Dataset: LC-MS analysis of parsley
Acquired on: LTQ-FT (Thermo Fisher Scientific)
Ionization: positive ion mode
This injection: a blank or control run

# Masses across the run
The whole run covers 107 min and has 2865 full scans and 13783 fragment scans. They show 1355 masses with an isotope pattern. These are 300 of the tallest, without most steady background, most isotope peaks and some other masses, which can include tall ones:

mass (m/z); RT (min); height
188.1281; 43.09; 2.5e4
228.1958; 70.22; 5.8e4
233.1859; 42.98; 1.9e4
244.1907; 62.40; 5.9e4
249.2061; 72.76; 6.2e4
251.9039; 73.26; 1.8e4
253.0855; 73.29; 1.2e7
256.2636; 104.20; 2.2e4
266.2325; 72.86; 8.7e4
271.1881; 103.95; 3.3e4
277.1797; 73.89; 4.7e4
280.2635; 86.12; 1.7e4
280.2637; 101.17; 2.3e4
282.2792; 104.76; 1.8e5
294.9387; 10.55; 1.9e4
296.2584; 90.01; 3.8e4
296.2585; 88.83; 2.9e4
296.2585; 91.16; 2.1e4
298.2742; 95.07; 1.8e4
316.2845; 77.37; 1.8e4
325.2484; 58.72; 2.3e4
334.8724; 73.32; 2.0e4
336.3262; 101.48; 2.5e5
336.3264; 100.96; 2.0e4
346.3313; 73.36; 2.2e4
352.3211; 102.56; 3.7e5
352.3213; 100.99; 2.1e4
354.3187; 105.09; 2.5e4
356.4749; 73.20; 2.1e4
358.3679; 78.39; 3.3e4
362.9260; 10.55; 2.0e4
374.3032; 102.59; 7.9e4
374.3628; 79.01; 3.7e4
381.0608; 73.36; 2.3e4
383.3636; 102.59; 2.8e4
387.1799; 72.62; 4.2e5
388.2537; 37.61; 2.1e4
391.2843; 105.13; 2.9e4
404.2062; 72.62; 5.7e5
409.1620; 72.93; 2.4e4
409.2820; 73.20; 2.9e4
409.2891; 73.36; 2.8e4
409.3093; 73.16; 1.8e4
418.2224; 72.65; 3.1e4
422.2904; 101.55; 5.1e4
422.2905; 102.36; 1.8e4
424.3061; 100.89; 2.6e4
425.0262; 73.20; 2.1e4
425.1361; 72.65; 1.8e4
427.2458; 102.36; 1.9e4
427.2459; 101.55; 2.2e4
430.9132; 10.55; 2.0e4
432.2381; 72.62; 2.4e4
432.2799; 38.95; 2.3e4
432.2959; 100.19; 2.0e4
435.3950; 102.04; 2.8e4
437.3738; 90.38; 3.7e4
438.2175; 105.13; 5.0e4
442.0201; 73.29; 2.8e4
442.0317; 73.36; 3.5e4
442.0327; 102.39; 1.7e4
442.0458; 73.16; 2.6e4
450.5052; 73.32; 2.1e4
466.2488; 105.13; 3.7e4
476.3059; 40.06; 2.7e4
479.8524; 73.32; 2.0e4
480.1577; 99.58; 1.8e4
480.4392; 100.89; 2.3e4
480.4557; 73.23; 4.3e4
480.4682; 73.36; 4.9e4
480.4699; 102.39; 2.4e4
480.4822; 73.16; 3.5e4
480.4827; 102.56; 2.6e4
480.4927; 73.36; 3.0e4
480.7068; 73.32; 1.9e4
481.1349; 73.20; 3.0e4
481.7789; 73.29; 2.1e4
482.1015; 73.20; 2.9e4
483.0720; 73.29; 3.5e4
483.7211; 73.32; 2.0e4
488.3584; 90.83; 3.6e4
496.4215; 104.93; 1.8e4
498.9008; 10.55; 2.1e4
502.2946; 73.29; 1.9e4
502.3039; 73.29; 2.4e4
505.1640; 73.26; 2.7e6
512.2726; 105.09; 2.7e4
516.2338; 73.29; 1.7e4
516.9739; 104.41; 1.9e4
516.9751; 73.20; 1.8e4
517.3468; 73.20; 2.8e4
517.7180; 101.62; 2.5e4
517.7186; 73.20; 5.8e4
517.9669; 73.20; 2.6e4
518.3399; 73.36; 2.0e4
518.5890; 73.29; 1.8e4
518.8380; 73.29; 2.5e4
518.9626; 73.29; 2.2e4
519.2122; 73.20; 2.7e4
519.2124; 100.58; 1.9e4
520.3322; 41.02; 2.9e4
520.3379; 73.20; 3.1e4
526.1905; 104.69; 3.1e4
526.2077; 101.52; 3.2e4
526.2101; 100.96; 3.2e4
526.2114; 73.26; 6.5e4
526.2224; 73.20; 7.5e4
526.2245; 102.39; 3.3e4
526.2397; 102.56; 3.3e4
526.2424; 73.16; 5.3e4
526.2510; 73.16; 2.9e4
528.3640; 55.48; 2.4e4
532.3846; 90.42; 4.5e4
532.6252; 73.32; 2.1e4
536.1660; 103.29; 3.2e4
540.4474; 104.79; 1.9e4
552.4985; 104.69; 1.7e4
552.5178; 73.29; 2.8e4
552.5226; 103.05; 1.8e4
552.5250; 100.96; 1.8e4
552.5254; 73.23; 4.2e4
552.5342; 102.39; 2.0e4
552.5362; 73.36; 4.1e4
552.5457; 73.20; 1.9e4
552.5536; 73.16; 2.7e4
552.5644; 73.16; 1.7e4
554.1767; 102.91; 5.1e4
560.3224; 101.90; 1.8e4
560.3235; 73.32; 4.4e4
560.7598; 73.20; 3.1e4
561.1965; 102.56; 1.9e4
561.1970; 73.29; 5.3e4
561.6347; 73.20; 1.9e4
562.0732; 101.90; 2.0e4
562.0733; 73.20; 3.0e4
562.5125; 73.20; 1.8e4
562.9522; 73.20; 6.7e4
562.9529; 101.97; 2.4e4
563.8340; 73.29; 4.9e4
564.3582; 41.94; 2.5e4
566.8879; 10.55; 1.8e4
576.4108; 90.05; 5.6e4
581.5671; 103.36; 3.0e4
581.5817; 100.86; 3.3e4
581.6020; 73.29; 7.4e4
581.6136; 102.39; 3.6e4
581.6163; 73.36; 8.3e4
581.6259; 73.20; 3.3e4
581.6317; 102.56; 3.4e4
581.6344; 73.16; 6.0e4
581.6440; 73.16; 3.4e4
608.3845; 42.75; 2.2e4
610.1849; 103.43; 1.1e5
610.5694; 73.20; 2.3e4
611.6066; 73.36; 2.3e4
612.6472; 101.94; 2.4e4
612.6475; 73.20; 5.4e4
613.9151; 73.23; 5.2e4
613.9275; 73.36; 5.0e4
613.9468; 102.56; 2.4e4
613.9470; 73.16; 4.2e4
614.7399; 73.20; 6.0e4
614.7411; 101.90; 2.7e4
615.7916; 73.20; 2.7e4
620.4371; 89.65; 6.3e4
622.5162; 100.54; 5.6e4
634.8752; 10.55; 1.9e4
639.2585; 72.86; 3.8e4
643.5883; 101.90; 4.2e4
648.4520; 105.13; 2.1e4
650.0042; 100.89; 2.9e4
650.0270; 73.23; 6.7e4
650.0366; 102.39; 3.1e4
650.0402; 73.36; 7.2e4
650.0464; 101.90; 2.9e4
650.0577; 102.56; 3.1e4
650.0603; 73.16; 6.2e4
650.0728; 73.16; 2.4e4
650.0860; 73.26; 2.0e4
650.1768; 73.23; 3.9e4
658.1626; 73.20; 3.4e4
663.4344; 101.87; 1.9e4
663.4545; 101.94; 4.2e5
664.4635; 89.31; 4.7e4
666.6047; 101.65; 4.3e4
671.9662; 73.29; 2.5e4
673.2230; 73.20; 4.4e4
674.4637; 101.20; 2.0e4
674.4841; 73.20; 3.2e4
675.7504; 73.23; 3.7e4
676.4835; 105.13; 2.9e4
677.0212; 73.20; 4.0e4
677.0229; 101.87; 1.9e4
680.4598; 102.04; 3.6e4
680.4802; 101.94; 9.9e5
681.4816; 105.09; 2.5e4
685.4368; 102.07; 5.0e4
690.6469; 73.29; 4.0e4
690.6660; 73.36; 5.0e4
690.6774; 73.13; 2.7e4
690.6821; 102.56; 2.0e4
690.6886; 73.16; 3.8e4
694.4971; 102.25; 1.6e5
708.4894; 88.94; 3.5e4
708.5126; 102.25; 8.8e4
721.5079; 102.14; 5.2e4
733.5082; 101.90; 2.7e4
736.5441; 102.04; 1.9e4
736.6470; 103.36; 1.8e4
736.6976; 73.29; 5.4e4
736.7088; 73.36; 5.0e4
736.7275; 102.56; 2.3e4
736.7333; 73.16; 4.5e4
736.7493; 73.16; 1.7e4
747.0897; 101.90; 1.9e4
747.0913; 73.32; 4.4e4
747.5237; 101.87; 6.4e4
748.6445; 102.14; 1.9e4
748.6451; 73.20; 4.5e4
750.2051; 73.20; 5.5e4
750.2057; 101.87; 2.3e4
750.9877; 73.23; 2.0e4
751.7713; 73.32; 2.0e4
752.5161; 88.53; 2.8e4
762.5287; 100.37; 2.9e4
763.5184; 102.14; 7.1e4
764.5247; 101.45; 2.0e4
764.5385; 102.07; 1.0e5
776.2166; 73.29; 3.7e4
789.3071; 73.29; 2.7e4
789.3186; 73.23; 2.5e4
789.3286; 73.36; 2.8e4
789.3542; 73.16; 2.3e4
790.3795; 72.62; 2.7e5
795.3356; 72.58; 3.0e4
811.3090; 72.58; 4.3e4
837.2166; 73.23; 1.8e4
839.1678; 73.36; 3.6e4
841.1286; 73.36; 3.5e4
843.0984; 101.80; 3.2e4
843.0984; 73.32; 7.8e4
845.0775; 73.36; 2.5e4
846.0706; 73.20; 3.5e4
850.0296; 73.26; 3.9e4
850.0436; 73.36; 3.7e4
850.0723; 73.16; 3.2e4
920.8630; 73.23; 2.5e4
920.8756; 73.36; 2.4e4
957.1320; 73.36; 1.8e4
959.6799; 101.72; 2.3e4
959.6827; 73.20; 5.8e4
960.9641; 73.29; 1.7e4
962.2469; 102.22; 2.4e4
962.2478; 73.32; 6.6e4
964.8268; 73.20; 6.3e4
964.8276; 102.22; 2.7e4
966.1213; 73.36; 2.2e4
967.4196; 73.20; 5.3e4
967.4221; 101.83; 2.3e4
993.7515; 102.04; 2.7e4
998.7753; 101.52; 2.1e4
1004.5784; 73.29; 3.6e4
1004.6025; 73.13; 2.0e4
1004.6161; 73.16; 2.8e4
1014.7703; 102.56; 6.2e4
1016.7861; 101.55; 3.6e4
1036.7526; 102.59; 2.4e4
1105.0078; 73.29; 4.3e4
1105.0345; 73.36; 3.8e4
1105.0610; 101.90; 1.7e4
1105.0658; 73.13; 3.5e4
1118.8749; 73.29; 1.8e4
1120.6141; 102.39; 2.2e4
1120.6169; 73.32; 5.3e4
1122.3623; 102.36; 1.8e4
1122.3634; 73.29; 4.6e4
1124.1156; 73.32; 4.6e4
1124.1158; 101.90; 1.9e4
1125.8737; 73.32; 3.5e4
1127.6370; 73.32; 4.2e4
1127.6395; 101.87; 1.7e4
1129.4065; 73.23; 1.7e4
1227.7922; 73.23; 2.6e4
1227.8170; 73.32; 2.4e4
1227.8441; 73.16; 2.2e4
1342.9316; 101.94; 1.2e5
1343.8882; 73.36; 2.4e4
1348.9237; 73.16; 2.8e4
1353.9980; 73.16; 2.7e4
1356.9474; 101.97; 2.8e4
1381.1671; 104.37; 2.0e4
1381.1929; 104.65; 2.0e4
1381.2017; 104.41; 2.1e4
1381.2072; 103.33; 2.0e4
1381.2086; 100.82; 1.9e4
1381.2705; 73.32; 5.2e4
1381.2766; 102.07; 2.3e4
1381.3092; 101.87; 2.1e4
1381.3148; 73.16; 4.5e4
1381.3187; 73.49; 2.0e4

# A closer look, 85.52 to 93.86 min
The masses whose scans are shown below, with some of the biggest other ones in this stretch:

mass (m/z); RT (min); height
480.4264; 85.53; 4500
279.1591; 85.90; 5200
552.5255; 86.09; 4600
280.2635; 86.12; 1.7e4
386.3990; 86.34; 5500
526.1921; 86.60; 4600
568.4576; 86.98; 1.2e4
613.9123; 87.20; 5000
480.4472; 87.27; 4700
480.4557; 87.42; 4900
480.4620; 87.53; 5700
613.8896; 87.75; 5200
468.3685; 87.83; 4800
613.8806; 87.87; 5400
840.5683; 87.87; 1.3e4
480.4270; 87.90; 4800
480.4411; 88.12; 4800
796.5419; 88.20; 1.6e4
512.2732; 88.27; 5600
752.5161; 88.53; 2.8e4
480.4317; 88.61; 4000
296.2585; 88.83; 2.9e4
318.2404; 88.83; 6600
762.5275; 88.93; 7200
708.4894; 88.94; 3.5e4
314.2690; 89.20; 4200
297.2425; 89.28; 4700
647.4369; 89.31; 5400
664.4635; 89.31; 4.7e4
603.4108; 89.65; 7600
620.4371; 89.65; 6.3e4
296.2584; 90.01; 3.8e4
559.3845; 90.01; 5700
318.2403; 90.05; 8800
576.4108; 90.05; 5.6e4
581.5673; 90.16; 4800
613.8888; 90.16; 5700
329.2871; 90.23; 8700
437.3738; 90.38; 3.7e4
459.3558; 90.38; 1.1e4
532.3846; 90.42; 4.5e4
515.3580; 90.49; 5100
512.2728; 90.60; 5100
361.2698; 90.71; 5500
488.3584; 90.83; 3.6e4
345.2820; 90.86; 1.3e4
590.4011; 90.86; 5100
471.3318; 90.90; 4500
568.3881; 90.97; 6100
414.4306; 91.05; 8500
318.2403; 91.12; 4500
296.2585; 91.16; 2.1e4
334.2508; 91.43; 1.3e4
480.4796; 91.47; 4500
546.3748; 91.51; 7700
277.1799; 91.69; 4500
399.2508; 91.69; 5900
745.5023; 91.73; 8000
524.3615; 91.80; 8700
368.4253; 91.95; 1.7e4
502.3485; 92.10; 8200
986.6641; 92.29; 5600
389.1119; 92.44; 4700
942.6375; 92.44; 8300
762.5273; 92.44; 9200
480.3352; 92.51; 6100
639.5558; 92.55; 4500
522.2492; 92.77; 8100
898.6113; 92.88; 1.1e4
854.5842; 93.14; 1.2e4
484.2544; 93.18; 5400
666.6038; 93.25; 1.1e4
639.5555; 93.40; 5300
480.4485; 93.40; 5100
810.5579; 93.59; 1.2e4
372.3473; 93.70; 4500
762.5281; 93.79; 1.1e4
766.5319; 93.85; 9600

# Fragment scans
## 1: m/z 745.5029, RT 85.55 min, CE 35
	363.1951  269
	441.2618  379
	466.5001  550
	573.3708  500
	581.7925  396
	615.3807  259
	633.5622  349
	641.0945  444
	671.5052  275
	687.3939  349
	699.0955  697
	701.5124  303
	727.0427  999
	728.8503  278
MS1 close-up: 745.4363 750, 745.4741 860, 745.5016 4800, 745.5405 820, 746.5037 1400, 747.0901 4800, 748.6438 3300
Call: Precursor loses CO2 to 701.5124, C2H2O3 to 671.5052. Formula: undetermined. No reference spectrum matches.

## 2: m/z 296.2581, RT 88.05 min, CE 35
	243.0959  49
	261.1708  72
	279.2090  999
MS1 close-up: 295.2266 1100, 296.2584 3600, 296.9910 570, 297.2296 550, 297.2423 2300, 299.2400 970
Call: Best ion formula, uncertain: C18H34NO2+. Some main peaks are unassigned, so the spectrum may be mixed.

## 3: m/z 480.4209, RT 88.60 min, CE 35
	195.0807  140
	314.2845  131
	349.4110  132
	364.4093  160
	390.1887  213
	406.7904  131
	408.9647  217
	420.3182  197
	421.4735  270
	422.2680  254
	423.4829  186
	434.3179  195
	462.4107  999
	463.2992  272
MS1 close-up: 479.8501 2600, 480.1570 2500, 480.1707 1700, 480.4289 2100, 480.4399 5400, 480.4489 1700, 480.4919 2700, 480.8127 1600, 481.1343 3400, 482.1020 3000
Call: Precursor loses H2O to 462.4107. Ranked ion formulas (unconfirmed): C33H54NO+ 0.17. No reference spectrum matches.

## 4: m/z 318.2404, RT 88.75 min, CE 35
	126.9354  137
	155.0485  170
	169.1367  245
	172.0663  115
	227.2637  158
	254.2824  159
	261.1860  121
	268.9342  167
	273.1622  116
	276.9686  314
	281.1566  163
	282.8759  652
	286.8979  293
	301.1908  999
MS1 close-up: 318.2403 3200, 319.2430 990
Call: Best ion formula, uncertain: C18H33NNaO2+. This ion alone may not settle the call. Some main peaks are unassigned, so the spectrum may be mixed.

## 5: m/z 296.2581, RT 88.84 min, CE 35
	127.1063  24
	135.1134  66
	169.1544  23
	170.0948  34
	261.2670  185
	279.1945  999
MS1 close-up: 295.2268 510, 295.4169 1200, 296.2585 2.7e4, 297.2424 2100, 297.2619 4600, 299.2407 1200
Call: Best ion formula, uncertain: C18H34NO2+. A better scan would help confirm this. Some main peaks are unassigned, so the spectrum may be mixed.

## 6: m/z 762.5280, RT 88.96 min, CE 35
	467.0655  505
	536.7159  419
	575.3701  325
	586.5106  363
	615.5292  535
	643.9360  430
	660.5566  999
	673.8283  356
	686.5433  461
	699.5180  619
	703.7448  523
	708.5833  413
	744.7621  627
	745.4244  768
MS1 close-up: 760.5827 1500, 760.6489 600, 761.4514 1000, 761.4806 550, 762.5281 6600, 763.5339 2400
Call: Best ion formula, uncertain: C40H77NO10P+. Some main peaks are unassigned, so the spectrum may be mixed.

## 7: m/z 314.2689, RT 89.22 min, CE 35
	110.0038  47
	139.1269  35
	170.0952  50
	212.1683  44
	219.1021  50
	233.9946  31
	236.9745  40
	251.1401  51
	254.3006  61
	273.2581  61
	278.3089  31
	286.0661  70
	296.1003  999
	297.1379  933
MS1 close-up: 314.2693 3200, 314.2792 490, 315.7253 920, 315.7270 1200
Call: Best ion formula, uncertain: C18H36NO3+. Some main peaks are unassigned, so the spectrum may be mixed.

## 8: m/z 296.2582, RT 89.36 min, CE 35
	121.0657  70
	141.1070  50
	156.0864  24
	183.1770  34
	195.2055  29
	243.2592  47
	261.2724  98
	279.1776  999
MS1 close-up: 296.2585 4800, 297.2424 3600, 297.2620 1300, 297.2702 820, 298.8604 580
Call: Best ion formula, uncertain: C18H34NO2+. Some main peaks are unassigned, so the spectrum may be mixed.

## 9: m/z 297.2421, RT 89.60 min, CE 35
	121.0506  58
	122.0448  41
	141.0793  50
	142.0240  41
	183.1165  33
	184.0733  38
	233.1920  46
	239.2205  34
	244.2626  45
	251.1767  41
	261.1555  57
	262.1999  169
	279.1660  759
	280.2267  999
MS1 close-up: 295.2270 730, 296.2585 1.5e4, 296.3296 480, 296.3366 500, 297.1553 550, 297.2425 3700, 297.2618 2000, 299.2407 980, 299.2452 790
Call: Best ion formula, uncertain: C18H33O3+. A better scan would help confirm this. Some main peaks are unassigned, so the spectrum may be mixed.

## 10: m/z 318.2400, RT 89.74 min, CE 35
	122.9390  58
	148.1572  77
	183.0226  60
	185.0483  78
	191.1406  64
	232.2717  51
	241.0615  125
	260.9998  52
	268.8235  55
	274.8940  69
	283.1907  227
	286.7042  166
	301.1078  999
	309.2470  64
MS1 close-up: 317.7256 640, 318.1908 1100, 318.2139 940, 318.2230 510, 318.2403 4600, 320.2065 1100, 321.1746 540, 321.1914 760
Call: Best ion formula, uncertain: C18H33NNaO2+. This ion alone may not settle the call. Some main peaks are unassigned, so the spectrum may be mixed.

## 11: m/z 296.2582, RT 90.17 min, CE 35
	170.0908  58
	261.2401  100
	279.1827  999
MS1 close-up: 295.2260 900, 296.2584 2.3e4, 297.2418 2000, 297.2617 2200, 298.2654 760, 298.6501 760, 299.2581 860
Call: Best ion formula, uncertain: C18H34NO2+. Some main peaks are unassigned, so the spectrum may be mixed.

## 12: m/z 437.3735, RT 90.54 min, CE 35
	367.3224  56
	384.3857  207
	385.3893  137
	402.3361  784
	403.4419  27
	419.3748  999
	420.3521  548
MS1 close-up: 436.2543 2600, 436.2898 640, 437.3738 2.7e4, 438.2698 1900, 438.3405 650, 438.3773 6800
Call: Best ion formula, uncertain: C26H49N2O3+. Some main peaks are unassigned, so the spectrum may be mixed.

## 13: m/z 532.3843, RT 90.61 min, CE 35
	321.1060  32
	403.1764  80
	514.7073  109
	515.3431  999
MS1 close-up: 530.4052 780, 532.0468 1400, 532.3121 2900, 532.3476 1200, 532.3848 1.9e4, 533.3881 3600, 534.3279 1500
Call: Ranked ion formulas (unconfirmed): C28H54NO8+ 0.18. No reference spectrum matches.

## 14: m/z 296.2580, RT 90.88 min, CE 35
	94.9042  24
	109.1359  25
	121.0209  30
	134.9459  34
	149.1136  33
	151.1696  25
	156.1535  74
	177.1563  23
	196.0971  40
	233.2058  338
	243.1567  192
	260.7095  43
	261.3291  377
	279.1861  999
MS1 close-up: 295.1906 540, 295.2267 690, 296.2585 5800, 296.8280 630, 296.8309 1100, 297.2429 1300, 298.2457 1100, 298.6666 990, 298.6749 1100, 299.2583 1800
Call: Best ion formula, uncertain: C18H34NO2+. Some main peaks are unassigned, so the spectrum may be mixed.

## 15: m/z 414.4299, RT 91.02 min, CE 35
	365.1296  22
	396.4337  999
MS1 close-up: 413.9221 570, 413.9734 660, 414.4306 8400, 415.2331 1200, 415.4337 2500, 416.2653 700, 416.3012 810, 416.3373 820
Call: Composition C26H56NO2+; not identified further. A better scan would help confirm this. Some main peaks are unassigned, so the spectrum may be mixed.

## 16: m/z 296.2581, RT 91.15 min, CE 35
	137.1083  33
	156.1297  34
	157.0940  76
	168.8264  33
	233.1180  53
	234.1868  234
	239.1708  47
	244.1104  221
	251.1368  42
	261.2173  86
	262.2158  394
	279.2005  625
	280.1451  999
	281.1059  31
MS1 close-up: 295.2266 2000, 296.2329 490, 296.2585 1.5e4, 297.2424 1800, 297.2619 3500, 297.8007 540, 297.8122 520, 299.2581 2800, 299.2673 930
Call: Best ion formula, uncertain: C18H34NO2+. Some main peaks are unassigned, so the spectrum may be mixed.

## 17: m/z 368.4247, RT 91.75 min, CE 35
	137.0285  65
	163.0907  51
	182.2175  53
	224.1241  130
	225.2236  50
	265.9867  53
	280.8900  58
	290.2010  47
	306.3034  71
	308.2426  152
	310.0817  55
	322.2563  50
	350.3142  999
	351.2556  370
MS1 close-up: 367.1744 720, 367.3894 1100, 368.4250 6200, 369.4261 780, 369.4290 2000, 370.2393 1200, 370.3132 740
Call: Best ion formula, uncertain: C25H54N+. Some main peaks are unassigned, so the spectrum may be mixed.

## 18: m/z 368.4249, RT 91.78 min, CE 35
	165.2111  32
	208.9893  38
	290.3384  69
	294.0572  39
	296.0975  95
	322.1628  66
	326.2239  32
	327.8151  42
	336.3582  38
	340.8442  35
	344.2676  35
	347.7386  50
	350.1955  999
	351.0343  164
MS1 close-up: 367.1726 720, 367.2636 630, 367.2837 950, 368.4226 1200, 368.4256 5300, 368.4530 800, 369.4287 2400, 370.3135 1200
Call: Best ion formula, uncertain: C25H54N+. Some main peaks are unassigned, so the spectrum may be mixed.

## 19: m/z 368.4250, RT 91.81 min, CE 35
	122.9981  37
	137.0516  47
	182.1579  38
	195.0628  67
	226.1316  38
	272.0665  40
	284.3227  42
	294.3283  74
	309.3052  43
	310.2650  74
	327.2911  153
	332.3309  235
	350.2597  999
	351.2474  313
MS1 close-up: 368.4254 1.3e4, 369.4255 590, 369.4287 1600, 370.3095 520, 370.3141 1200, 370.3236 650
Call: Best ion formula, uncertain: C25H54N+. Some main peaks are unassigned, so the spectrum may be mixed.

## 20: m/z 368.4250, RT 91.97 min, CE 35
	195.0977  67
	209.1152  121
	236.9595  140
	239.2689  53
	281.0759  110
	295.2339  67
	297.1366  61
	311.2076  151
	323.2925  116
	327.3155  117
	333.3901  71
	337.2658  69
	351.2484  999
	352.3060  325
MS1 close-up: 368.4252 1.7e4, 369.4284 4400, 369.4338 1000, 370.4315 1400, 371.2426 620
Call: Best ion formula, uncertain: C25H54N+. Some main peaks are unassigned, so the spectrum may be mixed.

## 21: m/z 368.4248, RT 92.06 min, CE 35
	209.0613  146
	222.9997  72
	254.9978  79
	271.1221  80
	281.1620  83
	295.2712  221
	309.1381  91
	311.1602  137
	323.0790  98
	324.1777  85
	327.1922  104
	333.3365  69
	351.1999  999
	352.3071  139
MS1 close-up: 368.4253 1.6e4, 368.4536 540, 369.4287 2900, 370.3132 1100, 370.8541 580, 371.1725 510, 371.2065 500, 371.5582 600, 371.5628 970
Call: Best ion formula, uncertain: C25H54N+. Some main peaks are unassigned, so the spectrum may be mixed.

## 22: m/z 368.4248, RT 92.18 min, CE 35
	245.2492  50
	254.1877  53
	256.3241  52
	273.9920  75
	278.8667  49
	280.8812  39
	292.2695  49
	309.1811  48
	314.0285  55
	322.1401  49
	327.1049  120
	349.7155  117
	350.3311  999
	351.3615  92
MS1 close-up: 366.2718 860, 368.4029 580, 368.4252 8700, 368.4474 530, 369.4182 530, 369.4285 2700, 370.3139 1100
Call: Best ion formula, uncertain: C25H54N+. Some main peaks are unassigned, so the spectrum may be mixed.

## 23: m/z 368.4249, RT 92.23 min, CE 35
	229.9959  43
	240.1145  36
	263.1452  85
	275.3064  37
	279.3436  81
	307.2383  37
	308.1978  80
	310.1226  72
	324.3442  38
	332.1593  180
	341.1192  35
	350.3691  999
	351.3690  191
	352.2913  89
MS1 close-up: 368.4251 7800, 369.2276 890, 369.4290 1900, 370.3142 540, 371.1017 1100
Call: Best ion formula, uncertain: C25H54N+. Some main peaks are unassigned, so the spectrum may be mixed.

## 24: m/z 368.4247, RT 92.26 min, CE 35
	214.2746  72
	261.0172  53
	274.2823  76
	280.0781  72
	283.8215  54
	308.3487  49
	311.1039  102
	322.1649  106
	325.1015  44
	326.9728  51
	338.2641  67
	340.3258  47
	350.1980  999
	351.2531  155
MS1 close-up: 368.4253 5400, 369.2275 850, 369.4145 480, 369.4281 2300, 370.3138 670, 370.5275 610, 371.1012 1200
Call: Best ion formula, uncertain: C25H54N+. Some main peaks are unassigned, so the spectrum may be mixed.

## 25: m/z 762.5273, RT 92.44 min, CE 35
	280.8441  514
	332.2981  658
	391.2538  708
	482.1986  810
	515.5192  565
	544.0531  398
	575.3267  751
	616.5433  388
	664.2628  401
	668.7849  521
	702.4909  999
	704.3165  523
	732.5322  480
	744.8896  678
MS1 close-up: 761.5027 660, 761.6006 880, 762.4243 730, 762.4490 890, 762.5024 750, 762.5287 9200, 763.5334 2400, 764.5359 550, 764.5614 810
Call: Best ion formula, uncertain: C40H77NO10P+. Some main peaks are unassigned, so the spectrum may be mixed.

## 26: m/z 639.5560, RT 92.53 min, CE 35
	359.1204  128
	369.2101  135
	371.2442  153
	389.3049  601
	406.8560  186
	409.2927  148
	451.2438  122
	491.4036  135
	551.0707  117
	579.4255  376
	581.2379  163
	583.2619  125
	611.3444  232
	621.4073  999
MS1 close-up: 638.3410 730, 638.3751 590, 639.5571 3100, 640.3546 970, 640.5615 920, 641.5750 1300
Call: Best ion formula, uncertain: C39H75O6+. A better scan would help confirm this. Some main peaks are unassigned, so the spectrum may be mixed.

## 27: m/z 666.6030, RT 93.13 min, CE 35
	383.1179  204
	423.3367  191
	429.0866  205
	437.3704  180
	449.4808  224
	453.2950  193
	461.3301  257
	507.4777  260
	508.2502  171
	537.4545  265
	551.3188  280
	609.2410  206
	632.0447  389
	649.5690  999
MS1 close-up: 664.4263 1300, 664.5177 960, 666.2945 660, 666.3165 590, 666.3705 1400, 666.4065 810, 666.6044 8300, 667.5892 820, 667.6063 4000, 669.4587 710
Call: Best ion formula, uncertain: C41H80NO5+. A better scan would help confirm this. Some main peaks are unassigned, so the spectrum may be mixed.

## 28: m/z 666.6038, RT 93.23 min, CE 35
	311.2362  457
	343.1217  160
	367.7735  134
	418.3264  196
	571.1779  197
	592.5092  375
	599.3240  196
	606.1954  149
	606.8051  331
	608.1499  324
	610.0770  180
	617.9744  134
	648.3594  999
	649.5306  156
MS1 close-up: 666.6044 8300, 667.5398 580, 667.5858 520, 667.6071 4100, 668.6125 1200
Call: Best ion formula, uncertain: C41H80NO5+. A better scan would help confirm this. Some main peaks are unassigned, so the spectrum may be mixed.

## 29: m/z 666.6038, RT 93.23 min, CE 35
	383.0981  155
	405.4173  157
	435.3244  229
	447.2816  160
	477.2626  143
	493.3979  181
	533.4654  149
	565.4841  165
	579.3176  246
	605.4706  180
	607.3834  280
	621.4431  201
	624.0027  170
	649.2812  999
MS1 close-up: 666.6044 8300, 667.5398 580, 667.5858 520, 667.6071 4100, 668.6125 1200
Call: Best ion formula, uncertain: C41H80NO5+. A better scan would help confirm this. Some main peaks are unassigned, so the spectrum may be mixed.

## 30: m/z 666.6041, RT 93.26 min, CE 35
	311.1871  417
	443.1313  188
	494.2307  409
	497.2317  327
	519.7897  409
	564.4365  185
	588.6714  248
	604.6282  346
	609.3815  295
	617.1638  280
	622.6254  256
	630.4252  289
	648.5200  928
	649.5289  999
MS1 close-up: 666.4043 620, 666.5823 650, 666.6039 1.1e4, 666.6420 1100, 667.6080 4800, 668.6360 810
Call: Best ion formula, uncertain: C41H80NO5+. A better scan would help confirm this. Some main peaks are unassigned, so the spectrum may be mixed.

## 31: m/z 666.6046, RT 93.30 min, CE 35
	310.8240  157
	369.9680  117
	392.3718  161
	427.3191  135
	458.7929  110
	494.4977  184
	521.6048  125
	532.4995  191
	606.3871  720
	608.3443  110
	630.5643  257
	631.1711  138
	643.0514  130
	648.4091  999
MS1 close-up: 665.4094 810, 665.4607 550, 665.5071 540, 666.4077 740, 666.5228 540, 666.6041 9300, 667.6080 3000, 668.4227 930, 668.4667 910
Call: Best ion formula, uncertain: C41H80NO5+. A better scan would help confirm this. Some main peaks are unassigned, so the spectrum may be mixed.

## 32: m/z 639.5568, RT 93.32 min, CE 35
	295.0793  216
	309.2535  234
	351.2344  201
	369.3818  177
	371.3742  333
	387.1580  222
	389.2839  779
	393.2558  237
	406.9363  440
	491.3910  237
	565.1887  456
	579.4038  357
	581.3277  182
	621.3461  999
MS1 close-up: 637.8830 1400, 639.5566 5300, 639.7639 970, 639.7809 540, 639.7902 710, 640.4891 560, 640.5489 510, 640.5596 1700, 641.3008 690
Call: Best ion formula, uncertain: C39H75O6+. A better scan would help confirm this. Some main peaks are unassigned, so the spectrum may be mixed.

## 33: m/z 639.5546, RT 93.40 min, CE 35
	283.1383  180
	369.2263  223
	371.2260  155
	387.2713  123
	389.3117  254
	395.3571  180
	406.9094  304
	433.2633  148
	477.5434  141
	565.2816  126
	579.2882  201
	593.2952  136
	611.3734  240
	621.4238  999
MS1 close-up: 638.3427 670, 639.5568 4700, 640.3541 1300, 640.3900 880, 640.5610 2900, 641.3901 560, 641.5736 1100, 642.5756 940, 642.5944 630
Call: Best ion formula, uncertain: C39H75O6+. A better scan would help confirm this. Some main peaks are unassigned, so the spectrum may be mixed.

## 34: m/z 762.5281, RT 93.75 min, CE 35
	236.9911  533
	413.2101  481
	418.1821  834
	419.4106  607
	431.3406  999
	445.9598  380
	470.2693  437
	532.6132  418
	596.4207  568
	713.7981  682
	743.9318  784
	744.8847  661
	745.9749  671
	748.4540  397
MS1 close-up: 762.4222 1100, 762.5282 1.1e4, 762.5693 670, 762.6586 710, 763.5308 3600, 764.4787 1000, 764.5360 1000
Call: Best ion formula, uncertain: C40H77NO10P+. Some main peaks are unassigned, so the spectrum may be mixed.

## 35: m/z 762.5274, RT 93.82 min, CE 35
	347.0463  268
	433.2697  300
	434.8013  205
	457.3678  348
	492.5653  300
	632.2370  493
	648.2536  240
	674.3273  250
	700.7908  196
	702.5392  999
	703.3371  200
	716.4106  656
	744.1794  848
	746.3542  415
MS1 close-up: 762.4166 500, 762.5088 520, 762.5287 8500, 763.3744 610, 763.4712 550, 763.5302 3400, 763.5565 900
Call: Best ion formula, uncertain: C40H77NO10P+. Some main peaks are unassigned, so the spectrum may be mixed.

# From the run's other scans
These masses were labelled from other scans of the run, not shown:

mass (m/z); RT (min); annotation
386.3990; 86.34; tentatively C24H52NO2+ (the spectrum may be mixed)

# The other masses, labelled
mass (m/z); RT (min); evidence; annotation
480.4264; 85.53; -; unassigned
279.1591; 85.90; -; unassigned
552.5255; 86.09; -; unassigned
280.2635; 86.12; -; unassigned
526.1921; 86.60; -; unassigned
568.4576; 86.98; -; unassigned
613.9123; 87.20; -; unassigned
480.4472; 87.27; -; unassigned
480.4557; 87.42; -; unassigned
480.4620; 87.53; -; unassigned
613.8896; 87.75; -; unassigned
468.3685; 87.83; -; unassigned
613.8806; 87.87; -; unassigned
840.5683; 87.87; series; probably an ethoxylated polymer, in a series 44.026 Da apart in neutral mass
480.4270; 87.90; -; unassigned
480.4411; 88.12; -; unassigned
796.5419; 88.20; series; probably an ethoxylated polymer, in a series 44.026 Da apart in neutral mass
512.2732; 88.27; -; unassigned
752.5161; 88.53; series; probably an ethoxylated polymer, in a series 44.026 Da apart in neutral mass
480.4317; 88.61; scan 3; unassigned
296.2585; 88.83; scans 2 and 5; tentatively C18H34NO2+ (the spectrum may be mixed)
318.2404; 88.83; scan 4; tentatively C18H33NNaO2+ (the spectrum may be mixed)
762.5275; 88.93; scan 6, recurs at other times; tentatively C40H77NO10P+ (the spectrum may be mixed) (perhaps background, or a peak's tail)
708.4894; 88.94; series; probably an ethoxylated polymer, in a series 44.026 Da apart in neutral mass
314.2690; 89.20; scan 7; tentatively C18H36NO3+ (the spectrum may be mixed)
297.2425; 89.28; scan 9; tentatively C18H33O3+ (the spectrum may be mixed)
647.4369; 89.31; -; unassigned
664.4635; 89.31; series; probably an ethoxylated polymer, in a series 44.026 Da apart in neutral mass
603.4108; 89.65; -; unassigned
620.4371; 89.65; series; probably an ethoxylated polymer, in a series 44.026 Da apart in neutral mass
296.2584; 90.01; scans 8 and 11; tentatively C18H34NO2+ (the spectrum may be mixed)
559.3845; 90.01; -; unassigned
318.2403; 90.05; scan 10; tentatively C18H33NNaO2+ (the spectrum may be mixed)
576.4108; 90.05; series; probably an ethoxylated polymer, in a series 44.026 Da apart in neutral mass
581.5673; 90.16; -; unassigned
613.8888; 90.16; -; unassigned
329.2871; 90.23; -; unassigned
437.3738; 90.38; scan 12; tentatively C26H49N2O3+ (the spectrum may be mixed)
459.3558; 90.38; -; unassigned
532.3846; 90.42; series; probably an ethoxylated polymer, in a series 44.026 Da apart in neutral mass
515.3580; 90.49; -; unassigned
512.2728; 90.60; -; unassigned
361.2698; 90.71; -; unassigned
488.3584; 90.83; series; probably an ethoxylated polymer, in a series 44.026 Da apart in neutral mass
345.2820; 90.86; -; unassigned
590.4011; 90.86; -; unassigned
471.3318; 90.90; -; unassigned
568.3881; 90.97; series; probably an ethoxylated polymer, in a series 44.026 Da apart in neutral mass
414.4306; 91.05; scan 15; probably C26H56NO2+ (the spectrum may be mixed)
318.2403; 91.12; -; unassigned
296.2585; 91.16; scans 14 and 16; tentatively C18H34NO2+ (the spectrum may be mixed)
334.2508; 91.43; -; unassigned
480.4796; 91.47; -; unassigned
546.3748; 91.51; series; probably an ethoxylated polymer, in a series 44.026 Da apart in neutral mass
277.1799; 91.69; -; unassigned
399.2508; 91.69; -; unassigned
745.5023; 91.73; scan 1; unassigned
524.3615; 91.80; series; probably an ethoxylated polymer, in a series 44.026 Da apart in neutral mass
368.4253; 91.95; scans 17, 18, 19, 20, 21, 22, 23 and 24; tentatively C25H54N+ (the spectrum may be mixed)
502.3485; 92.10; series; probably an ethoxylated polymer, in a series 44.026 Da apart in neutral mass
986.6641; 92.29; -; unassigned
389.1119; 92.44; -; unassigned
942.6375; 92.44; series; probably an ethoxylated polymer, in a series 44.026 Da apart in neutral mass
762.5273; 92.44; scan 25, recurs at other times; tentatively C40H77NO10P+ (the spectrum may be mixed) (perhaps background, or a peak's tail)
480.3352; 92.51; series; probably an ethoxylated polymer, in a series 44.026 Da apart in neutral mass
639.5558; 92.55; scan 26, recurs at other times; tentatively C39H75O6+ (the spectrum may be mixed) (perhaps background, or a peak's tail)
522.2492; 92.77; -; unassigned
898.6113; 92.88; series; probably an ethoxylated polymer, in a series 44.026 Da apart in neutral mass
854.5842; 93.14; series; probably an ethoxylated polymer, in a series 44.026 Da apart in neutral mass
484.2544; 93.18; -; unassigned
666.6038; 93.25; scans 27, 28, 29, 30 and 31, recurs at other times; tentatively C41H80NO5+ (the spectrum may be mixed) (perhaps background, or a peak's tail)
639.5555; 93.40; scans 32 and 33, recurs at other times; tentatively C39H75O6+ (the spectrum may be mixed) (perhaps background, or a peak's tail)
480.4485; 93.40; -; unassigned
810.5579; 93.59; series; probably an ethoxylated polymer, in a series 44.026 Da apart in neutral mass
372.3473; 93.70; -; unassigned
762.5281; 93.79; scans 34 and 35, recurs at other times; tentatively C40H77NO10P+ (the spectrum may be mixed) (perhaps background, or a peak's tail)
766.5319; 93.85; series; probably an ethoxylated polymer, in a series 44.026 Da apart in neutral mass